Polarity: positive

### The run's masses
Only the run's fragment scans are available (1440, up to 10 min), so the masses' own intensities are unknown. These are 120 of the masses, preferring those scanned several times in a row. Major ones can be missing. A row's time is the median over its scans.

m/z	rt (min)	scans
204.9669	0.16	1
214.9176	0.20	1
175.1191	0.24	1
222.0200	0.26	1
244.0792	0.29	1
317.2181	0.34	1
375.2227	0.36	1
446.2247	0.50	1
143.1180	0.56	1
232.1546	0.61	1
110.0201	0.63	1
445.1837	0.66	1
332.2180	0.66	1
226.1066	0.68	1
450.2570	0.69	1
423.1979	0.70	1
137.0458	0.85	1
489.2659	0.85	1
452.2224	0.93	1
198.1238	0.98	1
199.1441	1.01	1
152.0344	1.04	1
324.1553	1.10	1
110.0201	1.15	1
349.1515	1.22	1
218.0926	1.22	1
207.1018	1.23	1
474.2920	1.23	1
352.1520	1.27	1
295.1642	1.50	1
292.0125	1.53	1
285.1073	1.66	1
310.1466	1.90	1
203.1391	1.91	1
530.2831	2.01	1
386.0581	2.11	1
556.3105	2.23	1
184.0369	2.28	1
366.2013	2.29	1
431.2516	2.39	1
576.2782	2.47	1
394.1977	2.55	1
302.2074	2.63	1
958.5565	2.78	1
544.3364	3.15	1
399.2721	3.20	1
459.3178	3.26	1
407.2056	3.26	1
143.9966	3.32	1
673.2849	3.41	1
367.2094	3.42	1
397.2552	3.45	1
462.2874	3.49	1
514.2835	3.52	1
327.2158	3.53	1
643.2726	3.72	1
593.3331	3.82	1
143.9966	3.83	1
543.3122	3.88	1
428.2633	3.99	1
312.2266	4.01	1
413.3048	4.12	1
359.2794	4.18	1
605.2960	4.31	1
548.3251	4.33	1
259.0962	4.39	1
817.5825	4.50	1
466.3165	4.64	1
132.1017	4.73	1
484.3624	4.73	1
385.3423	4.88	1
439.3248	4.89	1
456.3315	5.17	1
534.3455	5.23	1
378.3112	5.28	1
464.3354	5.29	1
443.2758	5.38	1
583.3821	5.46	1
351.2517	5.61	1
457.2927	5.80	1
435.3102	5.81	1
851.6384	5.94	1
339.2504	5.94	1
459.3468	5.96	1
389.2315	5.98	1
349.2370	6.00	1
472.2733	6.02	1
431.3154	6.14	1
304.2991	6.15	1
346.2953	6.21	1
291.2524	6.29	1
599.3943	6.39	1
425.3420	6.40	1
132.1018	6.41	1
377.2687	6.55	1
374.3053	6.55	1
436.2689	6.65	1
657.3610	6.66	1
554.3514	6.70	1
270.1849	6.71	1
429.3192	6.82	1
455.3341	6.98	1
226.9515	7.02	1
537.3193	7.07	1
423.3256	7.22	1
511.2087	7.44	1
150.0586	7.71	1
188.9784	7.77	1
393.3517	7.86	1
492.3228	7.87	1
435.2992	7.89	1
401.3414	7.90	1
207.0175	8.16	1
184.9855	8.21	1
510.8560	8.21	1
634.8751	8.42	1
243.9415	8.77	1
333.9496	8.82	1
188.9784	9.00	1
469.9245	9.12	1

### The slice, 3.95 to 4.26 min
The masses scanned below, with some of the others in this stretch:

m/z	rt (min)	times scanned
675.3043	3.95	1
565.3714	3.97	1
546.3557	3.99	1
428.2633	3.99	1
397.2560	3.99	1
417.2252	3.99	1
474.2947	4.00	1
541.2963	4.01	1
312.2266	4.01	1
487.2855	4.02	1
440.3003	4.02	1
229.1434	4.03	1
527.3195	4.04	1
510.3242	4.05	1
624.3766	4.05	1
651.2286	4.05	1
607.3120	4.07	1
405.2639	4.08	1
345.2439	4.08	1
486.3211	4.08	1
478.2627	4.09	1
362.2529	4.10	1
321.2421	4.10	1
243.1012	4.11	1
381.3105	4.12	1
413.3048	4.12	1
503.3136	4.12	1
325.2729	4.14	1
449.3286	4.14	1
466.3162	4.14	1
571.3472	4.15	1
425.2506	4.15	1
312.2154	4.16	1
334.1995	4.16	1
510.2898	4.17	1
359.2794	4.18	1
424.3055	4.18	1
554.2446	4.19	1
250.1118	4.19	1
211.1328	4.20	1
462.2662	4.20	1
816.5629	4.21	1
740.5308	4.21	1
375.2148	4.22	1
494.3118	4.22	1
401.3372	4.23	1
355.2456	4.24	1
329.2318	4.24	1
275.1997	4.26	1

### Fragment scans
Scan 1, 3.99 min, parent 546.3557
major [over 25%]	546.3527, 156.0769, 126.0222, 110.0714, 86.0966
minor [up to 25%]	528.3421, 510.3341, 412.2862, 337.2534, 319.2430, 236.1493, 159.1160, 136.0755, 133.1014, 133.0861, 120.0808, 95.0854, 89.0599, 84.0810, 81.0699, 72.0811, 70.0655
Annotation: C30H48N3O6+; most likely C30H47N3O6 as [M+H]+. No structure assigned.
Peaks: 70.0655: C4H8N+; 72.0811: C4H10N+; 81.0699: C6H9+; 84.0810: C5H10N+; 86.0966: C5H12N+; 95.0854: C7H11+; 110.0714: C5H8N3+; 120.0808: C8H10N+; 133.1014: C10H13+; 136.0755: C8H10NO+; 156.0769: C6H10N3O2+; 159.1160: C12H15+; 236.1493: C10H22NO5+; 319.2430: C24H31+; 337.2534: C24H33O+; 412.2862: C26H38NO3+; 510.3341: C30H44N3O4+ (2 H2O lost); 528.3421: C30H46N3O5+ (H2O lost); 546.3527: C30H48N3O6+ (precursor)

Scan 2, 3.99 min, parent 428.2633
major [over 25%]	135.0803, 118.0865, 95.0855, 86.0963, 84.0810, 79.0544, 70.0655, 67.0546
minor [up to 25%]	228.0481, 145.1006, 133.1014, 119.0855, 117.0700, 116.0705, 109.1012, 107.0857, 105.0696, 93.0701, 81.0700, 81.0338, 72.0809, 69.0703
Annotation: Ion formula C22H38NO7+; adduct and structure open.
Peaks: 67.0546: C5H7+; 69.0703: C5H9+; 79.0544: C6H7+; 81.0338: C5H5O+; 81.0700: C6H9+; 93.0701: C7H9+; 95.0855: C7H11+; 105.0696: C8H9+; 107.0857: C8H11+; 109.1012: C8H13+; 117.0700: C9H9+; 119.0855: C9H11+; 133.1014: C10H13+; 135.0803: C9H11O+; 145.1006: C11H13+

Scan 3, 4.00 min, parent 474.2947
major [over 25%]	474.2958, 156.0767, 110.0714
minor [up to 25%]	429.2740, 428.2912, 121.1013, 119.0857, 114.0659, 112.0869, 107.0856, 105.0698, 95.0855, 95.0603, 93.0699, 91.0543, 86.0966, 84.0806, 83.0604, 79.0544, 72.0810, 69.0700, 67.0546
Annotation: Ion formula C26H40N3O5+; adduct and structure open.
Peaks: 72.0810: C4H10N+; 84.0806: C5H10N+; 86.0966: C5H12N+; 93.0699: C7H9+; 95.0603: C5H7N2+; 95.0855: C7H11+; 105.0698: C8H9+; 107.0856: C8H11+; 110.0714: C5H8N3+; 112.0869: C5H10N3+; 114.0659: C4H8N3O+; 119.0857: C9H11+; 121.1013: C9H13+; 156.0767: C6H10N3O2+; 428.2912: C25H38N3O3+ (CH2O2 lost); 429.2740: C25H37N2O4+ (CH3NO lost); 474.2958: C26H40N3O5+ (precursor)

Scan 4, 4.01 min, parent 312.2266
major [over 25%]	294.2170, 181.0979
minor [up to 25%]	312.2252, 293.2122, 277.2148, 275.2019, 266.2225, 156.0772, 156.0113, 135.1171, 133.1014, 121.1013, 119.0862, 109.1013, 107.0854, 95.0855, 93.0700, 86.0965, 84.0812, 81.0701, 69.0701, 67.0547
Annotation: Mass differences fit H2O to 294.2170, CH2O2 to 266.2225. Formula candidates: C16H30N3O3+ 0.79. The first would be C16H29N3O3 as [M+H]+. If C16H30N3O3+: peaks explained: 294.2170 C16H28N3O2+, 266.2225 C15H28N3O+, 181.0979 C9H13N2O2+, 156.0772 C6H10N3O2+, 135.1171 C10H15+, 133.1014 C10H13+, 121.1013 C9H13+, 119.0862 C9H11+, 109.1013 C8H13+, 107.0854 C8H11+, 95.0855 C7H11+, 93.0700 C7H9+, 86.0965 C5H12N+, 84.0812 C5H10N+, 81.0701 C6H9+, 69.0701 C5H9+, 67.0547 C5H7+. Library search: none.

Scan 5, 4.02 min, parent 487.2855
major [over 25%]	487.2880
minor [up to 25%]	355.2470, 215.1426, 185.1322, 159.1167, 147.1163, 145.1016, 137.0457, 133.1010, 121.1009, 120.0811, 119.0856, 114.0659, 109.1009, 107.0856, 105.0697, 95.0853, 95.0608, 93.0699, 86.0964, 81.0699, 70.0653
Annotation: Low-mass fragments fit 159.1167 C12H15+, 147.1163 C11H15+, 145.1016 C11H13+, 133.1010 C10H13+, 121.1009 C9H13+, 120.0811 C8H10N+, 119.0856 C9H11+, 114.0659 C4H8N3O+, 109.1009 C8H13+, 107.0856 C8H11+, 105.0697 C8H9+, 95.0853 C7H11+, 95.0608 C5H7N2+, 93.0699 C7H9+, 86.0964 C5H12N+, 81.0699 C6H9+, 70.0653 C4H8N+. No confident formula. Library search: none.

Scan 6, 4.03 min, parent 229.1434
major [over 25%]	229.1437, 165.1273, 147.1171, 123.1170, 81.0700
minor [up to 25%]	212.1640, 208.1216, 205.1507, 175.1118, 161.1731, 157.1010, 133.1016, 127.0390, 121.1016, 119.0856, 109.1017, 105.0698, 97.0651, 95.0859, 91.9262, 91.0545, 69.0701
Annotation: Probably FA 12:2;O2, C12H20O4, as [M+H]+.
Peaks: 69.0701: C5H9+; 81.0700: C6H9+; 91.0545: C7H7+; 95.0859: C7H11+; 97.0651: C6H9O+; 105.0698: C8H9+; 109.1017: C8H13+; 119.0856: C9H11+; 121.1016: C9H13+; 123.1170: C9H15+; 127.0390: C6H7O3+; 133.1016: C10H13+; 147.1171: C11H15+; 157.1010: C12H13+; 165.1273: C11H17O+ (CH2O2 + H2O lost); 175.1118: C12H15O+ (3 H2O lost); 229.1437: C12H21O4+ (precursor)

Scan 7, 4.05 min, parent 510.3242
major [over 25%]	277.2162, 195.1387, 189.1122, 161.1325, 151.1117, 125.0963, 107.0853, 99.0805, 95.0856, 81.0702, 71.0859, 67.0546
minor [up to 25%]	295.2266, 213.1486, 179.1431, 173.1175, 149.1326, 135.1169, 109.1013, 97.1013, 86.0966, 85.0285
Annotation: Ion formula C24H48NO10+; adduct and structure open.
Peaks: 67.0546: C5H7+; 71.0859: C5H11+; 81.0702: C6H9+; 85.0285: C4H5O2+; 95.0856: C7H11+; 97.1013: C7H13+; 99.0805: C6H11O+; 107.0853: C8H11+; 109.1013: C8H13+; 125.0963: C8H13O+; 135.1169: C10H15+; 149.1326: C11H17+; 151.1117: C10H15O+; 161.1325: C12H17+; 173.1175: C9H17O3+; 179.1431: C12H19O+; 189.1122: C9H17O4+; 195.1387: C12H19O2+; 213.1486: C12H21O3+; 277.2162: C18H29O2+

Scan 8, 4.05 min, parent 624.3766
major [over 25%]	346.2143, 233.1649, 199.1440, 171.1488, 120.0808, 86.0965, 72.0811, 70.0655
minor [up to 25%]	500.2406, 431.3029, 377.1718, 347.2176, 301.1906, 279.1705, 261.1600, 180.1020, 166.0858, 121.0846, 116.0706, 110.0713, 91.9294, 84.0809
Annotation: C34H50N5O6+; most likely C34H49N5O6 as [M+H]+. No structure assigned. Class: Carboxylic acids and derivatives.
Candidates for C34H49N5O6 [M+H]+, with the chance of each: 18% CCC(C)C(NC(=O)C(Cc1ccccc1)NC(=O)C(NC(=O)C(N)C(C)C)C(C)C)C(=O)NC(Cc1ccccc1)C(=O)O (in silico); 82% something else
Peaks: 70.0655: C4H8N+; 72.0811: C4H10N+; 84.0809: C5H10N+; 86.0965: C5H12N+; 110.0713: C5H8N3+; 116.0706: C5H10NO2+; 120.0808: C8H10N+; 171.1488: C9H19N2O+; 180.1020: C10H14NO2+; 199.1440: C10H19N2O2+; 233.1649: C14H21N2O+; 261.1600: C15H21N2O2+; 279.1705: C15H23N2O3+; 301.1906: C18H25N2O2+; 431.3029: C24H39N4O3+

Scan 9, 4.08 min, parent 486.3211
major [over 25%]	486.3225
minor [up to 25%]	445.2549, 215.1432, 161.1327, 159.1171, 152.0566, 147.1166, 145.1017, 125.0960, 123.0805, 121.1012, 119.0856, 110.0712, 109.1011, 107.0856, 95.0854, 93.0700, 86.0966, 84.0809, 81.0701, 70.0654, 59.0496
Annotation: Tentative composition C29H44NO5+.
Peaks: 59.0496: C3H7O+; 70.0654: C4H8N+; 81.0701: C6H9+; 84.0809: C5H10N+; 86.0966: C5H12N+; 93.0700: C7H9+; 95.0854: C7H11+; 107.0856: C8H11+; 109.1011: C8H13+; 119.0856: C9H11+; 121.1012: C9H13+; 123.0805: C8H11O+; 125.0960: C8H13O+; 145.1017: C11H13+; 147.1166: C11H15+; 159.1171: C12H15+; 161.1327: C12H17+; 215.1432: C15H19O+; 486.3225: C29H44NO5+ (precursor)

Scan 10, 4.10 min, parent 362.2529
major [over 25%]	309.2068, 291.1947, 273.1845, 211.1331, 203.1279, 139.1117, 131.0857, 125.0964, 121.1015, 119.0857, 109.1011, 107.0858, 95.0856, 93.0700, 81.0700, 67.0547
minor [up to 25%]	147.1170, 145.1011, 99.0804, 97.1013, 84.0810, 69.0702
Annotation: C18H36NO6+; most likely C18H32O6 as [M+NH4]+. No structure assigned.
Candidates for C18H32O6 [M+NH4]+, with the chance of each: 15% delta14-10-PhytoF, CCC(O)C=CC1OC(C(O)CCCCCCCC(=O)O)CC1O; 7% delta14-9-PhytoF, CCC(O)C=CC(O)C1CC(O)C(CCCCCCCC(=O)O)O1; 4% FA 18:2+4O, CCC(O)C1CC(O)C(C=CC(O)CCCCCCCC(=O)O)O1; 3% 9-hydroxy-10-oxooctadecanedioic acid, O=C(O)CCCCCCCC(=O)C(O)CCCCCCCC(=O)O; 71% something else
Peaks: 67.0547: C5H7+; 69.0702: C5H9+; 81.0700: C6H9+; 93.0700: C7H9+; 95.0856: C7H11+; 97.1013: C7H13+; 99.0804: C6H11O+; 107.0858: C8H11+; 109.1011: C8H13+; 119.0857: C9H11+; 121.1015: C9H13+; 125.0964: C8H13O+; 131.0857: C10H11+; 139.1117: C9H15O+; 145.1011: C11H13+; 147.1170: C11H15+; 203.1279: C10H19O4+; 273.1845: C18H25O2+; 291.1947: C18H27O3+; 309.2068: C18H29O4+ (2 H2O + NH3 lost)

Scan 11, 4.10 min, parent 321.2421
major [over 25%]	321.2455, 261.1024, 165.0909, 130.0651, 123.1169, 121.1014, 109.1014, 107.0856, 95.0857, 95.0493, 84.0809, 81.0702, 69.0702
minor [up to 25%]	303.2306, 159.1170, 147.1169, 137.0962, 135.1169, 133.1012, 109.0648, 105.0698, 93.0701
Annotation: Low-mass fragments fit 159.1170 C12H15+, 147.1169 C11H15+, 137.0962 C9H13O+, 135.1169 C10H15+, 133.1012 C10H13+, 123.1169 C9H15+, 121.1014 C9H13+, 109.1014 C8H13+, 107.0856 C8H11+, 105.0698 C8H9+, 95.0857 C7H11+, 95.0493 C6H7O+, 93.0701 C7H9+, 84.0809 C5H10N+, 81.0702 C6H9+, 69.0702 C5H9+. No confident formula. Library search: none.

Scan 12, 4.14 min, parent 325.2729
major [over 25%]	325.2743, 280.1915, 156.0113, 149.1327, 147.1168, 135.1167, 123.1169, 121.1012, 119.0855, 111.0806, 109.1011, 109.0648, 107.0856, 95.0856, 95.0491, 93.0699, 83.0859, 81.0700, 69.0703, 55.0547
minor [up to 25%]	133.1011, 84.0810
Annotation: Low-mass fragments fit 149.1327 C11H17+, 135.1167 C10H15+, 123.1169 C9H15+, 121.1012 C9H13+, 119.0855 C9H11+, 111.0806 C7H11O+, 109.1011 C8H13+, 107.0856 C8H11+, 95.0856 C7H11+, 93.0699 C7H9+, 84.0810 C5H10N+, 83.0859 C6H11+, 81.0700 C6H9+, 69.0703 C5H9+, 55.0547 C4H7+. No confident formula. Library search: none.

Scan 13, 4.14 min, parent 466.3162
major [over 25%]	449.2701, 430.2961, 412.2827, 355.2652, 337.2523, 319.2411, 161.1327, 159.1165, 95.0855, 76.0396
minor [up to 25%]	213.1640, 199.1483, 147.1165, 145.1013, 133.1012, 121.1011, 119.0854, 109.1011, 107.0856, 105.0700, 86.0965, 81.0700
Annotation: Formula C26H43NO6, ion [M+H]+. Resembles glycohyocholic acid (CC(CCC(=O)NCC(=O)O)C1CCC2C3C(O)C(O)C4CC(O)CCC4(C)C3CCC12C) but not peak for peak; possibly an isomer. Alternative with the same formula: glycocholic acid (CC(CCC(=O)NCC(=O)O)C1CCC2C3C(O)CC4CC(O)CCC4(C)C3CC(O)C12C).
Peaks: 76.0396: C2H6NO2+; 81.0700: C6H9+; 95.0855: C7H11+; 105.0700: C8H9+; 107.0856: C8H11+; 109.1011: C8H13+; 119.0854: C9H11+; 121.1011: C9H13+; 133.1012: C10H13+; 145.1013: C11H13+; 147.1165: C11H15+; 159.1165: C12H15+; 161.1327: C12H17+; 199.1483: C15H19+; 213.1640: C16H21+; 337.2523: C24H33O+; 430.2961: C26H40NO4+ (2 H2O lost)

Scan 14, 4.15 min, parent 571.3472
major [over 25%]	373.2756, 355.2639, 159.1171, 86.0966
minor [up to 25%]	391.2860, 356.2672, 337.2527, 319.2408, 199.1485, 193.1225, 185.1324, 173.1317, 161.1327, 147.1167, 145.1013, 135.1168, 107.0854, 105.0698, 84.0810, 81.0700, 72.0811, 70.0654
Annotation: Low-mass fragments fit 173.1317 C13H17+, 161.1327 C12H17+, 159.1171 C12H15+, 147.1167 C11H15+, 145.1013 C11H13+, 135.1168 C10H15+, 107.0854 C8H11+, 105.0698 C8H9+, 86.0966 C5H12N+, 84.0810 C5H10N+, 81.0700 C6H9+, 72.0811 C4H10N+, 70.0654 C4H8N+. No confident formula. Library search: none.

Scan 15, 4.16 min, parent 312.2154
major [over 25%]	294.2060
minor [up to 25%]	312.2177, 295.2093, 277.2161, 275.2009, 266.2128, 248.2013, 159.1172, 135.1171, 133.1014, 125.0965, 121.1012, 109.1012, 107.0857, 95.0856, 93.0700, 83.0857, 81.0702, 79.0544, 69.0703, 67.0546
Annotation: Tentative composition C17H30NO4+.
Peaks: 67.0546: C5H7+; 69.0703: C5H9+; 79.0544: C6H7+; 81.0702: C6H9+; 83.0857: C6H11+; 93.0700: C7H9+; 95.0856: C7H11+; 107.0857: C8H11+; 109.1012: C8H13+; 121.1012: C9H13+; 125.0965: C8H13O+; 133.1014: C10H13+; 135.1171: C10H15+; 159.1172: C12H15+; 248.2013: C16H26NO+ (CH2O2 + H2O lost); 266.2128: C16H28NO2+ (CH2O2 lost); 294.2060: C17H28NO3+ (H2O lost); 312.2177: C17H30NO4+ (precursor)

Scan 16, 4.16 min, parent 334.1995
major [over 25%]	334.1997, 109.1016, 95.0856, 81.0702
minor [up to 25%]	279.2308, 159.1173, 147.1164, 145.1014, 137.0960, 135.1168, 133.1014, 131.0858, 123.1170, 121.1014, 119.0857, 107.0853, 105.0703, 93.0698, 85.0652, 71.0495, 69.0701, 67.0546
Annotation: Low-mass fragments fit 147.1164 C11H15+, 145.1014 C11H13+, 135.1168 C10H15+, 133.1014 C10H13+, 131.0858 C10H11+, 123.1170 C9H15+, 121.1014 C9H13+, 119.0857 C9H11+, 109.1016 C8H13+, 107.0853 C8H11+, 105.0703 C8H9+, 95.0856 C7H11+, 93.0698 C7H9+, 85.0652 C5H9O+, 81.0702 C6H9+, 71.0495 C4H7O+, 69.0701 C5H9+, 67.0546 C5H7+. Formula candidates: C19H28NO4+ 0.41. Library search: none. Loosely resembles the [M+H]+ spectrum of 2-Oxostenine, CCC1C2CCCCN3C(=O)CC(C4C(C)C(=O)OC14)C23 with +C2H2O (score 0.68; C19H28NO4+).

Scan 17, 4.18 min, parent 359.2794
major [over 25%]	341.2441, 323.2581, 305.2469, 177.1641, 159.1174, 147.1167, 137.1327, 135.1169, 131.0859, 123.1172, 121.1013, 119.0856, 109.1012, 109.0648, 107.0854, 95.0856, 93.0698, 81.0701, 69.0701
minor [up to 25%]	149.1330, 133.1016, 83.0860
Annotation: Mass differences fit 2 H2O to 323.2581, 3 H2O to 305.2469. Low-mass fragments fit 159.1174 C12H15+, 149.1330 C11H17+, 147.1167 C11H15+, 137.1327 C10H17+, 135.1169 C10H15+, 133.1016 C10H13+, 131.0859 C10H11+, 123.1172 C9H15+, 121.1013 C9H13+, 119.0856 C9H11+, 109.1012 C8H13+, 107.0854 C8H11+, 95.0856 C7H11+, 93.0698 C7H9+, 83.0860 C6H11+, 81.0701 C6H9+, 69.0701 C5H9+. No confident formula. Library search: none.

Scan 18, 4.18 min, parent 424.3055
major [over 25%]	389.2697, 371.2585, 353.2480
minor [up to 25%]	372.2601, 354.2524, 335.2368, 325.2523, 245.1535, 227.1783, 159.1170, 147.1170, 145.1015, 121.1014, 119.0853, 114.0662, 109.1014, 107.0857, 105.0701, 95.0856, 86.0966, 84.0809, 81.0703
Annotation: Ion formula C24H42NO5+; adduct and structure open. Class: Steroids and steroid derivatives.
Peaks: 81.0703: C6H9+; 95.0856: C7H11+; 105.0701: C8H9+; 107.0857: C8H11+; 109.1014: C8H13+; 119.0853: C9H11+; 121.1014: C9H13+; 145.1015: C11H13+; 147.1170: C11H15+; 159.1170: C12H15+; 325.2523: C23H33O+; 335.2368: C24H31O+; 353.2480: C24H33O2+; 371.2585: C24H35O3+ (2 H2O + NH3 lost); 389.2697: C24H37O4+ (H2O + NH3 lost)

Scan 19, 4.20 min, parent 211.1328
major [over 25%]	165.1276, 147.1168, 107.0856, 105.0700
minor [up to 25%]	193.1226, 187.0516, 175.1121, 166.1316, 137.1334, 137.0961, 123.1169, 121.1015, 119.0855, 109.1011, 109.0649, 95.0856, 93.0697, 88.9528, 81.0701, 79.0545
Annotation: Level 3: related to the [M+H-H2O]+ ion of Sebacic acid, O=C(O)CCCCCCCCC(=O)O, with +C2H2 (+26.0157 Da). Ion formula C12H19O3+. Reads as C2H2 more (two carbons and a double bond). The scaffold is a hypothesis.
Peaks: 79.0545: C6H7+; 81.0701: C6H9+; 93.0697: C7H9+; 95.0856: C7H11+; 105.0700: C8H9+; 107.0856: C8H11+; 109.0649: C7H9O+; 119.0855: C9H11+ (C3H8O3 lost); 121.1015: C9H13+ (C3H6O3 lost); 123.1169: C9H15+ (C3H4O3 lost); 137.1334: C10H17+ (C2H2O3 lost); 147.1168: C11H15+ (CH2O2 + H2O lost); 165.1276: C11H17O+ (CH2O2 lost); 175.1121: C12H15O+ (2 H2O lost); 193.1226: C12H17O2+ (H2O lost)

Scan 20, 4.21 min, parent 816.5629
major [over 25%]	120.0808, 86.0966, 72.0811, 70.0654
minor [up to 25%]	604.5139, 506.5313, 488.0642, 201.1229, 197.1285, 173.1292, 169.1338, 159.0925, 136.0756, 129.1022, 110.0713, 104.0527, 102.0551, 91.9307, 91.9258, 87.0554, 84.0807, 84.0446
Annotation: Low-mass fragments fit 169.1338 C9H17N2O+, 120.0808 C8H10N+, 110.0713 C5H8N3+, 102.0551 C4H8NO2+, 87.0554 C3H7N2O+, 86.0966 C5H12N+, 84.0807 C5H10N+, 84.0446 C4H6NO+, 72.0811 C4H10N+, 70.0654 C4H8N+. No confident formula. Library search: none.

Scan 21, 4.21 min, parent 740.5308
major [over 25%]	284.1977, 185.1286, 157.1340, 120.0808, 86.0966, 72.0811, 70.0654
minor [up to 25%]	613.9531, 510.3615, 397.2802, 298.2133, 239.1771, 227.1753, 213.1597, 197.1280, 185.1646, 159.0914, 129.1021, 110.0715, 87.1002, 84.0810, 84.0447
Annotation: C37H70N7O8+; most likely C37H69N7O8 as [M+H]+. No structure assigned.
Peaks: 70.0654: C4H8N+; 72.0811: C4H10N+; 84.0447: C4H6NO+; 84.0810: C5H10N+; 86.0966: C5H12N+; 110.0715: C5H8N3+; 120.0808: C8H10N+; 129.1021: C6H13N2O+; 157.1340: C8H17N2O+; 159.0914: C10H11N2+; 185.1286: C9H17N2O2+; 185.1646: C10H21N2O+; 197.1280: C10H17N2O2+; 213.1597: C11H21N2O2+; 227.1753: C12H23N2O2+; 284.1977: C14H26N3O3+; 298.2133: C15H28N3O3+; 510.3615: C21H48N7O7+

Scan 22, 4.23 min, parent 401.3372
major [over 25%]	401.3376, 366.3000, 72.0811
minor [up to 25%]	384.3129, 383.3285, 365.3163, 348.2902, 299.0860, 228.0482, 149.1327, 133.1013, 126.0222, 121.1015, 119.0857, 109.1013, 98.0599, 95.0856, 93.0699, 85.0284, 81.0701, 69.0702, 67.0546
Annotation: C22H45N2O4+; most likely C22H44N2O4 as [M+H]+. No structure assigned.
Peaks: 67.0546: C5H7+; 69.0702: C5H9+; 72.0811: C4H10N+; 81.0701: C6H9+; 85.0284: C4H5O2+; 93.0699: C7H9+; 95.0856: C7H11+; 98.0599: C5H8NO+; 109.1013: C8H13+; 119.0857: C9H11+; 121.1015: C9H13+; 133.1013: C10H13+; 149.1327: C11H17+; 348.2902: C22H38NO2+ (2 H2O + NH3 lost); 365.3163: C22H41N2O2+ (2 H2O lost); 366.3000: C22H40NO3+ (H2O + NH3 lost); 383.3285: C22H43N2O3+ (H2O lost); 384.3129: C22H42NO4+ (NH3 lost); 401.3376: C22H45N2O4+ (precursor)

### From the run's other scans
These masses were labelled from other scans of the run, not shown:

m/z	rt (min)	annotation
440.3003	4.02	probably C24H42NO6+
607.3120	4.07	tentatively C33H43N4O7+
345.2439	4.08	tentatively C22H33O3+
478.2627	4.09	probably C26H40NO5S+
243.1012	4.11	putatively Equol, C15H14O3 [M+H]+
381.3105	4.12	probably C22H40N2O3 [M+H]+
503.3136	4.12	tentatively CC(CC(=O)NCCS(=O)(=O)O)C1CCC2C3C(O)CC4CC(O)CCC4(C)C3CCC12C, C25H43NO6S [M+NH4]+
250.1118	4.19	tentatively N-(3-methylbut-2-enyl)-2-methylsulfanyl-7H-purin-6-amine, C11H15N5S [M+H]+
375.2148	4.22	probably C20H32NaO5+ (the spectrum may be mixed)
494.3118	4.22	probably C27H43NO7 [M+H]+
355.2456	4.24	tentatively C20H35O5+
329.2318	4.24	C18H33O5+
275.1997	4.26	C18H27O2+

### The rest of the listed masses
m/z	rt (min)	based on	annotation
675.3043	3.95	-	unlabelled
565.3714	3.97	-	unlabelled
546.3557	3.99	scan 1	probably C30H47N3O6 [M+H]+
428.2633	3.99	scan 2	C22H38NO7+
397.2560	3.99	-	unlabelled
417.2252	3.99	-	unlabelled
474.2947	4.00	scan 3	C26H40N3O5+
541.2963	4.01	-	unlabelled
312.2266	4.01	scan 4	unlabelled
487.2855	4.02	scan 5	unlabelled
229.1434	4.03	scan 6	likely FA 12:2;O2, C12H20O4 [M+H]+
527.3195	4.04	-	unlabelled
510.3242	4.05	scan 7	C24H48NO10+
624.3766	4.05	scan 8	probably C34H49N5O6 [M+H]+
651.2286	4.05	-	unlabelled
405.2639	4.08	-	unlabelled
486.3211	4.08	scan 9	tentatively C29H44NO5+
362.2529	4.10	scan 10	probably C18H32O6 [M+NH4]+
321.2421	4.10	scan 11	unlabelled
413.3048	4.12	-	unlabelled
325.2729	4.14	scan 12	unlabelled
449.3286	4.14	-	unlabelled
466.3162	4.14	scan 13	tentatively glycohyocholic acid or an isomer, C26H43NO6 [M+H]+
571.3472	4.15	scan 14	unlabelled
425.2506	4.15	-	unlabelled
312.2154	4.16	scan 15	tentatively C17H30NO4+
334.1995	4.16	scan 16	unlabelled
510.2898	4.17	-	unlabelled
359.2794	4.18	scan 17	unlabelled
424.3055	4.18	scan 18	C24H42NO5+
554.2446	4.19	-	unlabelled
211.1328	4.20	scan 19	C12H19O3+
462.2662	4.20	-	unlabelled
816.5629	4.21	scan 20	unlabelled
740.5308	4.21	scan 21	probably C37H69N7O8 [M+H]+
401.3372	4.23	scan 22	probably C22H44N2O4 [M+H]+